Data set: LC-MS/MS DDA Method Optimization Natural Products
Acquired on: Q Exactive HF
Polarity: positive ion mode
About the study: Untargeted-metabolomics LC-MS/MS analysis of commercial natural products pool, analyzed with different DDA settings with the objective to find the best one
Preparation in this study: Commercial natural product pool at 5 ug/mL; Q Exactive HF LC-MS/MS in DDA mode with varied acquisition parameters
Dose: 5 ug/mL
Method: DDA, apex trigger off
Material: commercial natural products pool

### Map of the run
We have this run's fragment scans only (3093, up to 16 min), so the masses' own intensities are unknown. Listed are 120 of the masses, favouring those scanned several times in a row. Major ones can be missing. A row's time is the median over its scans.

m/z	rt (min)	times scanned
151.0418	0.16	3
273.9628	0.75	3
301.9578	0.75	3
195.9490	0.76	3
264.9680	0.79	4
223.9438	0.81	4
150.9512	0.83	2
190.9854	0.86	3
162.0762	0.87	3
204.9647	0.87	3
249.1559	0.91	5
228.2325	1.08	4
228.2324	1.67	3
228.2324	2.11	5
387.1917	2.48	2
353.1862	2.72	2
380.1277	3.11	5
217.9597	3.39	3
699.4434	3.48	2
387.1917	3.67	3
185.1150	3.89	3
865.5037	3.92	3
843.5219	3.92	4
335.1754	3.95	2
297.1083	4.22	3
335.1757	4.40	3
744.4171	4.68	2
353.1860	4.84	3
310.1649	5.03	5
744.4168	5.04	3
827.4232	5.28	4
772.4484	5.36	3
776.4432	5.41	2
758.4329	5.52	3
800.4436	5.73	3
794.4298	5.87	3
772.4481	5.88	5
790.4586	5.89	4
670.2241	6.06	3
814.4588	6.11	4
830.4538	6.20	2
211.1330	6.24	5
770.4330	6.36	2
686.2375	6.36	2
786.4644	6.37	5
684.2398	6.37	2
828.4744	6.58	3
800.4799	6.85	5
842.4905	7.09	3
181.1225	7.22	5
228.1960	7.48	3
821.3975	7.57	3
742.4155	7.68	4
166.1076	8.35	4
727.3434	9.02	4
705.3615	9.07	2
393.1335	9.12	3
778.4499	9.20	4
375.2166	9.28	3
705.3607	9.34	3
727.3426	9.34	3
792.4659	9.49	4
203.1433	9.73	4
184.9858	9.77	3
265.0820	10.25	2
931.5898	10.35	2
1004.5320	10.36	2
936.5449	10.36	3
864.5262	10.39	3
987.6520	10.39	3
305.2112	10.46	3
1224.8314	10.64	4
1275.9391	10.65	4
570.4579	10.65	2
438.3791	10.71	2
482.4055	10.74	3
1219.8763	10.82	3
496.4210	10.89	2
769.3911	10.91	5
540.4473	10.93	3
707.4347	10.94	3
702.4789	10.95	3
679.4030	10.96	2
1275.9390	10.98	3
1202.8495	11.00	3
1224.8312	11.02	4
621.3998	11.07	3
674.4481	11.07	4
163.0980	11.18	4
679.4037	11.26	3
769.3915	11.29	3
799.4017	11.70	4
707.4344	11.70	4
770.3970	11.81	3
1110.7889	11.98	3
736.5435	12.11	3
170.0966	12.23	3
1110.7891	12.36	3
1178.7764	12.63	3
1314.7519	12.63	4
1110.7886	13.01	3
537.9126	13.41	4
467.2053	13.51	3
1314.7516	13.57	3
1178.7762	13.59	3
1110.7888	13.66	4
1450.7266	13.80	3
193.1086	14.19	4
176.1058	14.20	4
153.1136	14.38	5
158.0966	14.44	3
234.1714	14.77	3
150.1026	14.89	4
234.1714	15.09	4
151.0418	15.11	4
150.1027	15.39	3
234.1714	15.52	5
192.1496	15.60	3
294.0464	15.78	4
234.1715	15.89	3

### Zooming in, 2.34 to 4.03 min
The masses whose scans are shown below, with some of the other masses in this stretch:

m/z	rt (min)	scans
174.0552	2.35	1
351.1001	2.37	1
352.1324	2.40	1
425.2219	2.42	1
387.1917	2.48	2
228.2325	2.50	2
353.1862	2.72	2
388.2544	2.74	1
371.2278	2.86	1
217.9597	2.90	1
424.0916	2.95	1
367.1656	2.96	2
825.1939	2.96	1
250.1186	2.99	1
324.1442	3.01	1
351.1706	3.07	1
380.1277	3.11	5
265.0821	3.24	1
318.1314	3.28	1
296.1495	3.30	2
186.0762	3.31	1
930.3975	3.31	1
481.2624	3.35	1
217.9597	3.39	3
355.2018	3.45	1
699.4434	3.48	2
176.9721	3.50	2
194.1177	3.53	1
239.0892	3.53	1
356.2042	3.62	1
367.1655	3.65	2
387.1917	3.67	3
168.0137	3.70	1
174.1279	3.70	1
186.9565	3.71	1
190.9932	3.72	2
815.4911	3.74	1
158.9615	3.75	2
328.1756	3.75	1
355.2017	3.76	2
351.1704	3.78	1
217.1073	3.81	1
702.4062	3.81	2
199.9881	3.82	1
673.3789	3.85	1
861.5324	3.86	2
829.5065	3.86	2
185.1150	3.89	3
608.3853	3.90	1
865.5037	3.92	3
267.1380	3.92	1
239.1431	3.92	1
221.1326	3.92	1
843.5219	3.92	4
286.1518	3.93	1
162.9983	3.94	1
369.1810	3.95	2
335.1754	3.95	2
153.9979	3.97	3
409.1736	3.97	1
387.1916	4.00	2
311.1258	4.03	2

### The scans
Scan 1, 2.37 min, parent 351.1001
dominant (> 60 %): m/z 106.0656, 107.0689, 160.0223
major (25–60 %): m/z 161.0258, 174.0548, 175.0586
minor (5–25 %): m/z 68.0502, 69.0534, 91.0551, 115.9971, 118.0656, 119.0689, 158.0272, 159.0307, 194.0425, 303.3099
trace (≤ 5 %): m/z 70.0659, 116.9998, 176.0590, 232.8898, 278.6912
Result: Ion formula probably C16H17FN3O3S+. What was isolated is the M+1 isotope of that ion. Confidence 0.53.

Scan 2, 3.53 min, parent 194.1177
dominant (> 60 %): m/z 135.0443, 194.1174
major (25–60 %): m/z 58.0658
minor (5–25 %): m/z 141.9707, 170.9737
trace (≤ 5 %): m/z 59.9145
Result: Tentatively (4-carboxyphenyl)methyl-trimethylazanium, C[N+](C)(C)Cc1ccc(C(=O)O)cc1 (C11H16NO2, [M]+). Confidence 0.56.
Structure candidates for C11H16NO2 [M]+, most likely first:
- (4-carboxyphenyl)methyl-trimethylazanium, C[N+](C)(C)Cc1ccc(C(=O)O)cc1, p=56%
- (3-carboxyphenyl)methyl-trimethylazanium, C[N+](C)(C)Cc1cccc(C(=O)O)c1, p=6%
- none of these, p=38%
Assigned peaks:
- m/z 58.0658 C3H8N+
- m/z 135.0443 C8H7O2+ loss of C3H9N
- m/z 194.1174 precursor

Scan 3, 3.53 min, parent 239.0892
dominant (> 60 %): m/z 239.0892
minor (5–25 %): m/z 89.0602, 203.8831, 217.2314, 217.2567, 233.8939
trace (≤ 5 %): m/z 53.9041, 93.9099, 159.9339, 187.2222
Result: Ion formula C10H16NaO5+; adduct and structure open. Another ion of the same compound would help confirm this.

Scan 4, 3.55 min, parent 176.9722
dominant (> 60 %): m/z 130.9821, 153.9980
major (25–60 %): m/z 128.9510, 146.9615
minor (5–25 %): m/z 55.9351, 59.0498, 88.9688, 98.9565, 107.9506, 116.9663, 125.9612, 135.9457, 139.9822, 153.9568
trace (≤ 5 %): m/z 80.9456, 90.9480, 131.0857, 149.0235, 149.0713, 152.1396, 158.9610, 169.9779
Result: Reads as inorganic or metal-containing ion. Confidence 0.80.

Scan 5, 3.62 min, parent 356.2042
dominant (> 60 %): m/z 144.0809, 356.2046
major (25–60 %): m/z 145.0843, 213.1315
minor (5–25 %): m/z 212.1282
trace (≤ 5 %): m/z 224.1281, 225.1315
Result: Ion formula probably C21H27N2O3+. What was isolated is the M+1 isotope of that ion. Confidence 0.90.

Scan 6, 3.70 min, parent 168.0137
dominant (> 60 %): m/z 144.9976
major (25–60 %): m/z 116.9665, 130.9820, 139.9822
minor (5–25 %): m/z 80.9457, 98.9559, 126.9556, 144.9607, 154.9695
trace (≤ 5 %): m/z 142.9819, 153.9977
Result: Reads as inorganic or metal-containing ion. Confidence 0.80.

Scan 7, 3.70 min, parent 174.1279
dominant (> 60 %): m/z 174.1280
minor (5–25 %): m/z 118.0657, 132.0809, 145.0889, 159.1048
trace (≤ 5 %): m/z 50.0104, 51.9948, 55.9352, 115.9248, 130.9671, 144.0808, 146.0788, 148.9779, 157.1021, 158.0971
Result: [M+H]+ of C12H15N, probably 2,2,4-Trimethyl-1,2-dihydroquinoline, CC1=CC(C)(C)Nc2ccccc21. Confidence 0.88.
Structure candidates for C12H15N [M+H]+, most likely first:
- 2,2,4-Trimethyl-1,2-dihydroquinoline, CC1=CC(C)(C)Nc2ccccc21, p=88%
- none of these, p=12%
Assigned peaks:
- m/z 118.0657 C8H8N+ loss of C4H8
- m/z 132.0809 C9H10N+ loss of C3H6
- m/z 144.0808 C10H10N+ loss of C2H6
- m/z 145.0889 C10H11N+•
- m/z 157.1021 C12H13+ loss of NH3
- m/z 158.0971 C11H12N+ loss of CH4
- m/z 159.1048 C11H13N+•
- m/z 174.1280 precursor

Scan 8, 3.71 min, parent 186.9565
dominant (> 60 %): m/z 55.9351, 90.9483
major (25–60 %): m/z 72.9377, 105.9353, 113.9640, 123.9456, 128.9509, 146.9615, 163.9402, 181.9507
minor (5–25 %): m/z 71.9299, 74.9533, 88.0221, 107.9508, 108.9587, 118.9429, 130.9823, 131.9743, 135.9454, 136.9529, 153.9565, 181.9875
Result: Reads as inorganic or metal-containing ion. Confidence 0.80.

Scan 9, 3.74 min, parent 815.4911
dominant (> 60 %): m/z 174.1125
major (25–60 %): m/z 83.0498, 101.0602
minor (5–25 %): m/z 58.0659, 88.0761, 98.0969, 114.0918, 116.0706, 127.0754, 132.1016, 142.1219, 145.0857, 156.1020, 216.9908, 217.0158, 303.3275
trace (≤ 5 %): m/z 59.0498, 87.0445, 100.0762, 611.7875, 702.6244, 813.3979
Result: Tentatively COC1C(O)CC(=O)OC(C)CC=CC=CC(OC2CCC(N)C(C)O2)C(C)CC(CC=O)C1OC1OC(C)C(OC2CC(C)(O)C(O)C(C)O2)C(N(C)C)C1O (C41H70N2O14, [M+H]+). Confidence 0.59.
Structure candidates for C41H70N2O14 [M+H]+, most likely first:
- COC1C(O)CC(=O)OC(C)CC=CC=CC(OC2CCC(N)C(C)O2)C(C)CC(CC=O)C1OC1OC(C)C(OC2CC(C)(O)C(O)C(C)O2)C(N(C)C)C1O, p=59%
- none of these, p=41%
Assigned peaks:
- m/z 58.0659 C3H8N+
- m/z 83.0498 C5H7O+
- m/z 87.0445 C4H7O2+
- m/z 88.0761 C4H10NO+
- m/z 98.0969 C6H12N+
- m/z 101.0602 C5H9O2+
- m/z 114.0918 C6H12NO+
- m/z 116.0706 C5H10NO2+
- m/z 127.0754 C7H11O2+
- m/z 132.1016 C6H14NO2+
- m/z 145.0857 C7H13O3+
- m/z 156.1020 C8H14NO2+
- m/z 174.1125 C8H16NO3+

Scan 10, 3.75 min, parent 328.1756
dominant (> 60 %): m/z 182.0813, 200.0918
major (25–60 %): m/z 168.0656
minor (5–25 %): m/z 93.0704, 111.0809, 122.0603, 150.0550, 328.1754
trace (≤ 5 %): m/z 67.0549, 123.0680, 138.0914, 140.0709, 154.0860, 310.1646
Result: Tentatively COC(=O)C1(C(O)C2C=CCCC2)NC(=O)C(CCO)C1(C)O (C16H25NO6, [M+H]+). Confidence 0.53. Likely class: Carboxylic acids and derivatives.
Structure candidates for C16H25NO6 [M+H]+, most likely first:
- COC(=O)C1(C(O)C2C=CCCC2)NC(=O)C(CCO)C1(C)O, p=53%
- none of these, p=47%
Assigned peaks:
- m/z 67.0549 C5H7+
- m/z 93.0704 C7H9+
- m/z 111.0809 C7H11O+
- m/z 122.0603 C7H8NO+
- m/z 140.0709 C7H10NO2+
- m/z 150.0550 C8H8NO2+
- m/z 168.0656 C8H10NO3+
- m/z 182.0813 C9H12NO3+
- m/z 200.0918 C9H14NO4+
- m/z 328.1754 precursor

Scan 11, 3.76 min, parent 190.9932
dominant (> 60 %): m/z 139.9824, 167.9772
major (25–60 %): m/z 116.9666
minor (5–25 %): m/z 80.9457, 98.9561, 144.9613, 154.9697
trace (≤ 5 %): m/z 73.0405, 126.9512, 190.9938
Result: Reads as inorganic or metal-containing ion. Confidence 0.80.

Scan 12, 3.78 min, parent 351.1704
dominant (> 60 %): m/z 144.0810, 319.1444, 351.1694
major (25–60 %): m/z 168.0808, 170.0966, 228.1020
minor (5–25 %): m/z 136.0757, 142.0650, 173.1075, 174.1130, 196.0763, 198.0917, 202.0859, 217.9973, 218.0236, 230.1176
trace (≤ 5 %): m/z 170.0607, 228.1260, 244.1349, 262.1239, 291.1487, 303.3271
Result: C21H23N2O3+; most likely C21H22N2O3 as [M+H]+. No structure assigned. Confidence 0.81.
Structure candidates for C21H22N2O3 [M+H]+, most likely first:
- CCC12C=CC(=O)N3CCC4(C(=C(C(=O)OC)C1)Nc1ccccc14)C32, p=16%
- COC(=O)C1=C2Nc3ccccc3C23CCN2CC(=O)C=C(C)C(C1)C23, p=5%
- none of these, p=79%
Assigned peaks:
- m/z 136.0757 C8H10NO+
- m/z 142.0650 C10H8N+
- m/z 144.0810 C10H10N+
- m/z 168.0808 C12H10N+
- m/z 170.0607 C11H8NO+
- m/z 170.0966 C12H12N+
- m/z 173.1075 C11H13N2+
- m/z 174.1130 C8H16NO3+
- m/z 196.0763 C13H10NO+
- m/z 198.0917 C13H12NO+
- m/z 202.0859 C12H12NO2+
- m/z 228.1020 C14H14NO2+
- m/z 230.1176 C14H16NO2+
- m/z 262.1239 C18H16NO+ loss of C3H7NO2
- m/z 319.1444 C20H19N2O2+ loss of CH4O
- m/z 351.1694 precursor

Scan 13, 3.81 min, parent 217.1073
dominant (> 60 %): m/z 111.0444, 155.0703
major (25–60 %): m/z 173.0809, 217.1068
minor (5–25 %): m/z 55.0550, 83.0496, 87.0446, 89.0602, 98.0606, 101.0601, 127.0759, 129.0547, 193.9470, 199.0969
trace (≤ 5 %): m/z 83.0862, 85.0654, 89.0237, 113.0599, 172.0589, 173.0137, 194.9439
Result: Tentatively Lactone G (AA-DEG), O=C1CCCCC(=O)OCCOCCO1 (C10H16O5, [M+H]+). Confidence 0.62.
Structure candidates for C10H16O5 [M+H]+, most likely first:
- Lactone G (AA-DEG), O=C1CCCCC(=O)OCCOCCO1, p=62%
- none of these, p=38%
Assigned peaks:
- m/z 55.0550 C4H7+
- m/z 83.0496 C5H7O+
- m/z 85.0654 C5H9O+
- m/z 87.0446 C4H7O2+
- m/z 89.0237 C3H5O3+
- m/z 89.0602 C4H9O2+
- m/z 101.0601 C5H9O2+
- m/z 111.0444 C6H7O2+
- m/z 127.0759 C7H11O2+ loss of C3H6O3
- m/z 129.0547 C6H9O3+ loss of C4H8O2
- m/z 155.0703 C8H11O3+ loss of C2H6O2
- m/z 173.0809 C8H13O4+ loss of C2H4O
- m/z 199.0969 C10H15O4+ loss of H2O
- m/z 217.1068 precursor

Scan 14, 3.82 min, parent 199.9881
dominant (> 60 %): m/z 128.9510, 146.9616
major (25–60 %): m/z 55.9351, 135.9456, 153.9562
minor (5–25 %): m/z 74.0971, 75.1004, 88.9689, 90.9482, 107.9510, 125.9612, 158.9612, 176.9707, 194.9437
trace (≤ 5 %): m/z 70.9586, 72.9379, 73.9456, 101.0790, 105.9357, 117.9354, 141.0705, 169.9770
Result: Reads as inorganic or metal-containing ion. Confidence 0.80.

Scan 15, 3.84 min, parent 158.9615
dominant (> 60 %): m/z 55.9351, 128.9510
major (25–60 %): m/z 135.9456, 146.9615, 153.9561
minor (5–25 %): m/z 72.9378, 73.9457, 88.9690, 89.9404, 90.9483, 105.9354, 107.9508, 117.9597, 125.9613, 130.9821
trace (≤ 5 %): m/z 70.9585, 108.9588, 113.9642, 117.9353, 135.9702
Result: Reads as salt cluster ion. Confidence 0.80.

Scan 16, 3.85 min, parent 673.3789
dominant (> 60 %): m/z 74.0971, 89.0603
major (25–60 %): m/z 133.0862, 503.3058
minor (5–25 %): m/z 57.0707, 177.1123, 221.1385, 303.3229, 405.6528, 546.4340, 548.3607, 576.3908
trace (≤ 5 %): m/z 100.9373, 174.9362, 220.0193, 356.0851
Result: Low-mass fragments fit 133.0862 C6H13O3+, 89.0603 C4H9O2+, 74.0971 C4H12N+. Often a marker: 133.0862 (polyethylene glycol unit), 89.0603 (polyethylene glycol unit); isomers are possible. Formula: undetermined. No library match.

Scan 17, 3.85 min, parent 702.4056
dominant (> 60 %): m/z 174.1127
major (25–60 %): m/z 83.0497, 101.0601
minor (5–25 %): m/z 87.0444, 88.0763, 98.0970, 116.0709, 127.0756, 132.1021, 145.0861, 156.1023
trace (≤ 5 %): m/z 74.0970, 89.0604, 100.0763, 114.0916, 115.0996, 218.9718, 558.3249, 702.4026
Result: [M+H]+ of C35H59NO13, probably Turimycin, COC1C(O)CC(=O)OC(C)CC=CC=CC(O)C(C)CC(CC=O)C1OC1OC(C)C(OC2CC(C)(O)C(O)C(C)O2)C(N(C)C)C1O. Confidence 0.78.
Structure candidates for C35H59NO13 [M+H]+, most likely first:
- Turimycin, COC1C(O)CC(=O)OC(C)CC=CC=CC(O)C(C)CC(CC=O)C1OC1OC(C)C(OC2CC(C)(O)C(O)C(C)O2)C(N(C)C)C1O, p=78%
- none of these, p=22%
Assigned peaks:
- m/z 74.0970 C4H12N+
- m/z 83.0497 C5H7O+
- m/z 87.0444 C4H7O2+
- m/z 88.0763 C4H10NO+
- m/z 89.0604 C4H9O2+
- m/z 98.0970 C6H12N+
- m/z 100.0763 C5H10NO+
- m/z 101.0601 C5H9O2+
- m/z 116.0709 C5H10NO2+
- m/z 127.0756 C7H11O2+
- m/z 132.1021 C6H14NO2+
- m/z 145.0861 C7H13O3+
- m/z 156.1023 C8H14NO2+
- m/z 174.1127 C8H16NO3+
- m/z 702.4026 precursor

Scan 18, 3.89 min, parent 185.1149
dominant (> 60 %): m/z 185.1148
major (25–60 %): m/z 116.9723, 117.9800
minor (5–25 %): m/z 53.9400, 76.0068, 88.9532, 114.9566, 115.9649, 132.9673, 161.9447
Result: Reads as inorganic or metal-containing ion. Confidence 0.80.

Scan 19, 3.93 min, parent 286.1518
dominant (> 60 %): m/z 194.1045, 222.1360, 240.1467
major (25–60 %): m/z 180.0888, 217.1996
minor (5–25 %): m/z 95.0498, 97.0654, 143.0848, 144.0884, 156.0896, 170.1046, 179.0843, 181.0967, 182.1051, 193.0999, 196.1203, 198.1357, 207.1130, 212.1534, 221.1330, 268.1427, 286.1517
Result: Ion formula probably C18H21O3+. What was isolated is the M+1 isotope of that ion.

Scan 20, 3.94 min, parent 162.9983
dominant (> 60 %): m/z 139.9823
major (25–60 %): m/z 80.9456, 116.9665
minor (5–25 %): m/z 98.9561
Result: Reads as inorganic or metal-containing ion. Confidence 0.80.

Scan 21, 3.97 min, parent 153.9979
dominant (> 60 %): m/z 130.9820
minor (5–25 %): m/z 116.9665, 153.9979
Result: Reads as inorganic or metal-containing ion. Confidence 0.80.

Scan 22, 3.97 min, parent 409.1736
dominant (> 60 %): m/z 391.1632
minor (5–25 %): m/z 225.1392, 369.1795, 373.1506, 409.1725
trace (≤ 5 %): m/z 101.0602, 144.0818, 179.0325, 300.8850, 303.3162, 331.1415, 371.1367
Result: Ion formula probably C21H26N2NaO5+. Confidence 0.72.
Assigned peaks:
- m/z 144.0818 C10H10N+
- m/z 225.1392 C15H17N2+
- m/z 391.1632 C21H24N2NaO4+ loss of H2O
- m/z 409.1725 precursor

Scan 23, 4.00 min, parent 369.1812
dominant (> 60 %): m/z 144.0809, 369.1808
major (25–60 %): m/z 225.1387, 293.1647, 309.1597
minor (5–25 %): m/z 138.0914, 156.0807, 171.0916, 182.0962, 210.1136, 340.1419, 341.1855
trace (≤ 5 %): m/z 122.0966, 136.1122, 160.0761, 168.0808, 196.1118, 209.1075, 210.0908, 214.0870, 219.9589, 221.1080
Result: C21H25N2O4+; most likely C21H24N2O4 as [M+H]+. No structure assigned. Confidence 0.87.
Structure candidates for C21H24N2O4 [M+H]+, most likely first:
- COC(=O)C12CCC34CCCN(C=O)C3C1(CC(=O)C4)c1ccccc1N2, p=13%
- CCC12CC(O)(C(=O)OC)C3=Nc4ccccc4C34CCN(CC3OC31)C42 (in silico), p=8%
- CCC12CCCN3CC(=O)c4c(n(c5ccccc45)C(O)(C(=O)OC)C1)C32, p=4%
- none of these, p=75%
Assigned peaks:
- m/z 122.0966 C8H12N+
- m/z 136.1122 C9H14N+
- m/z 138.0914 C8H12NO+
- m/z 144.0809 C10H10N+
- m/z 156.0807 C11H10N+
- m/z 160.0761 C10H10NO+
- m/z 168.0808 C12H10N+
- m/z 171.0916 C11H11N2+
- m/z 182.0962 C13H12N+
- m/z 196.1118 C14H14N+
- m/z 209.1075 C14H13N2+
- m/z 210.0908 C14H12NO+
- m/z 210.1136 C11H16NO3+
- m/z 214.0870 C13H12NO2+
- m/z 221.1080 C15H13N2+
- m/z 225.1387 C15H17N2+
- m/z 293.1647 C19H21N2O+ loss of C2H4O3
- m/z 309.1597 C19H21N2O2+ loss of C2H4O2
- m/z 340.1419 C19H20N2O4+•
- m/z 369.1808 precursor

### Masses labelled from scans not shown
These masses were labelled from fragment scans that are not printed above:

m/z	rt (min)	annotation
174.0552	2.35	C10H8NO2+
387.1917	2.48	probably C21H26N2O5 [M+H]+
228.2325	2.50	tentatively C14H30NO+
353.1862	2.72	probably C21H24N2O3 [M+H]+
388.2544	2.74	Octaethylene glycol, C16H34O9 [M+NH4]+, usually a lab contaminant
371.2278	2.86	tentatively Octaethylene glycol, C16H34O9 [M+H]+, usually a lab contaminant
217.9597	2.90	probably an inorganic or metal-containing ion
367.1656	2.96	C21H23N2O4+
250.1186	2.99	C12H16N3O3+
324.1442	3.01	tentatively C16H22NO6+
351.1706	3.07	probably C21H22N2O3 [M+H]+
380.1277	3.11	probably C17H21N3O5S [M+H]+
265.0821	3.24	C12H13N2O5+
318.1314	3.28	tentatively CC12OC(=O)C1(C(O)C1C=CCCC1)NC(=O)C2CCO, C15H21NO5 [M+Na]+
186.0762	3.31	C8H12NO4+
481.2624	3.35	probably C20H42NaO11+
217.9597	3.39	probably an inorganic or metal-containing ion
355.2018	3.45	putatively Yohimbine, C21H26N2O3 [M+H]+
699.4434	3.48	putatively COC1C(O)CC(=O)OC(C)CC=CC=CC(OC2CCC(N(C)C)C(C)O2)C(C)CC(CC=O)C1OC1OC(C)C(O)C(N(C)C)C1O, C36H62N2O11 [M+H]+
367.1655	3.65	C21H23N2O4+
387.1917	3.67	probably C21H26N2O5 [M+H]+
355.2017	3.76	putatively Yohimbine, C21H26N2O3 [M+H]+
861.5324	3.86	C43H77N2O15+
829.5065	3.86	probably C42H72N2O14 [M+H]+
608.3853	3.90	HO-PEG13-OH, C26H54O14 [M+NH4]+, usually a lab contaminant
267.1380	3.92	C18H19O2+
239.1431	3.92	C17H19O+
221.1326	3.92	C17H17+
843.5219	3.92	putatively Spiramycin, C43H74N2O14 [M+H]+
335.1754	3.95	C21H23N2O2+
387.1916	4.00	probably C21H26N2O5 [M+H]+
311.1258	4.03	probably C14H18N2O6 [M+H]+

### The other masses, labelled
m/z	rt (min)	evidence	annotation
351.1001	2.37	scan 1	perhaps an isotope peak of C16H17FN3O3S+
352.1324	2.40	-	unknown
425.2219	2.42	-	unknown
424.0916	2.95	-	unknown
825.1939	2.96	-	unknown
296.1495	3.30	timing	probably [M+H]+ of the molecule that gives 318.1314 (tentatively CC12OC(=O)C1(C(O)C1C=CCCC1)NC(=O)C2CCO)
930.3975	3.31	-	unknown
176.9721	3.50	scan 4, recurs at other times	probably an inorganic or metal-containing ion (perhaps background, or a peak's tail)
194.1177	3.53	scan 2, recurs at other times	tentatively (4-carboxyphenyl)methyl-trimethylazanium, C11H16NO2 [M]+, usually a lab contaminant (perhaps background, or a peak's tail)
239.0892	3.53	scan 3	probably C10H16NaO5+
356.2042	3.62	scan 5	perhaps an isotope peak of C21H27N2O3+
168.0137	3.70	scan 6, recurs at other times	probably an inorganic or metal-containing ion (perhaps background, or a peak's tail)
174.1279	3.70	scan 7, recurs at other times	likely 2,2,4-Trimethyl-1,2-dihydroquinoline, C12H15N [M+H]+, usually a lab contaminant (perhaps background, or a peak's tail)
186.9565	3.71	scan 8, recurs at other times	probably an inorganic or metal-containing ion (perhaps background, or a peak's tail)
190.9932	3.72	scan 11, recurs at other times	probably an inorganic or metal-containing ion (perhaps background, or a peak's tail)
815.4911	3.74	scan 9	tentatively COC1C(O)CC(=O)OC(C)CC=CC=CC(OC2CCC(N)C(C)O2)C(C)CC(CC=O)C1OC1OC(C)C(OC2CC(C)(O)C(O)C(C)O2)C(N(C)C)C1O, C41H70N2O14 [M+H]+
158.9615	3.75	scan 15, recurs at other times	probably a salt cluster ion (perhaps background, or a peak's tail)
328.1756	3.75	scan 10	tentatively COC(=O)C1(C(O)C2C=CCCC2)NC(=O)C(CCO)C1(C)O, C16H25NO6 [M+H]+
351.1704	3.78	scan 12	probably C21H22N2O3 [M+H]+
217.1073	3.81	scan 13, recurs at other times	tentatively Lactone G (AA-DEG), C10H16O5 [M+H]+, usually a lab contaminant (perhaps background, or a peak's tail)
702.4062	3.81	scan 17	likely Turimycin, C35H59NO13 [M+H]+
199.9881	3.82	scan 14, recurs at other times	probably an inorganic or metal-containing ion (perhaps background, or a peak's tail)
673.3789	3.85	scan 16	unknown
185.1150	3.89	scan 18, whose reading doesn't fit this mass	unknown
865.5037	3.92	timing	probably [M+Na]+ of the molecule that gives 843.5219 (putatively Spiramycin)
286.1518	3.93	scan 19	perhaps an isotope peak of C18H21O3+
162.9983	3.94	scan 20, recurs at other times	probably an inorganic or metal-containing ion (perhaps background, or a peak's tail)
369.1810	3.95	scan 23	probably C21H24N2O4 [M+H]+
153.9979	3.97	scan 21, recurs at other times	probably an inorganic or metal-containing ion (perhaps background, or a peak's tail)
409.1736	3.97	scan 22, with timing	probably [M+Na]+ of the molecule that gives 387.1916 (C21H26N2O5)

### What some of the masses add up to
- At 3.28 min, 2 masses probably come from one molecule, tentatively CC12OC(=O)C1(C(O)C1C=CCCC1)NC(=O)C2CCO (C15H21NO5): 318.1314 [M+Na]+ and 296.1495 [M+H]+.
- At 3.92 min, 2 masses probably come from one molecule, putatively Spiramycin (C43H74N2O14): 843.5219 [M+H]+ and 865.5037 [M+Na]+.
- At 4.00 min, 2 masses probably come from one molecule, C21H26N2O5: 387.1916 [M+H]+ and 409.1736 [M+Na]+.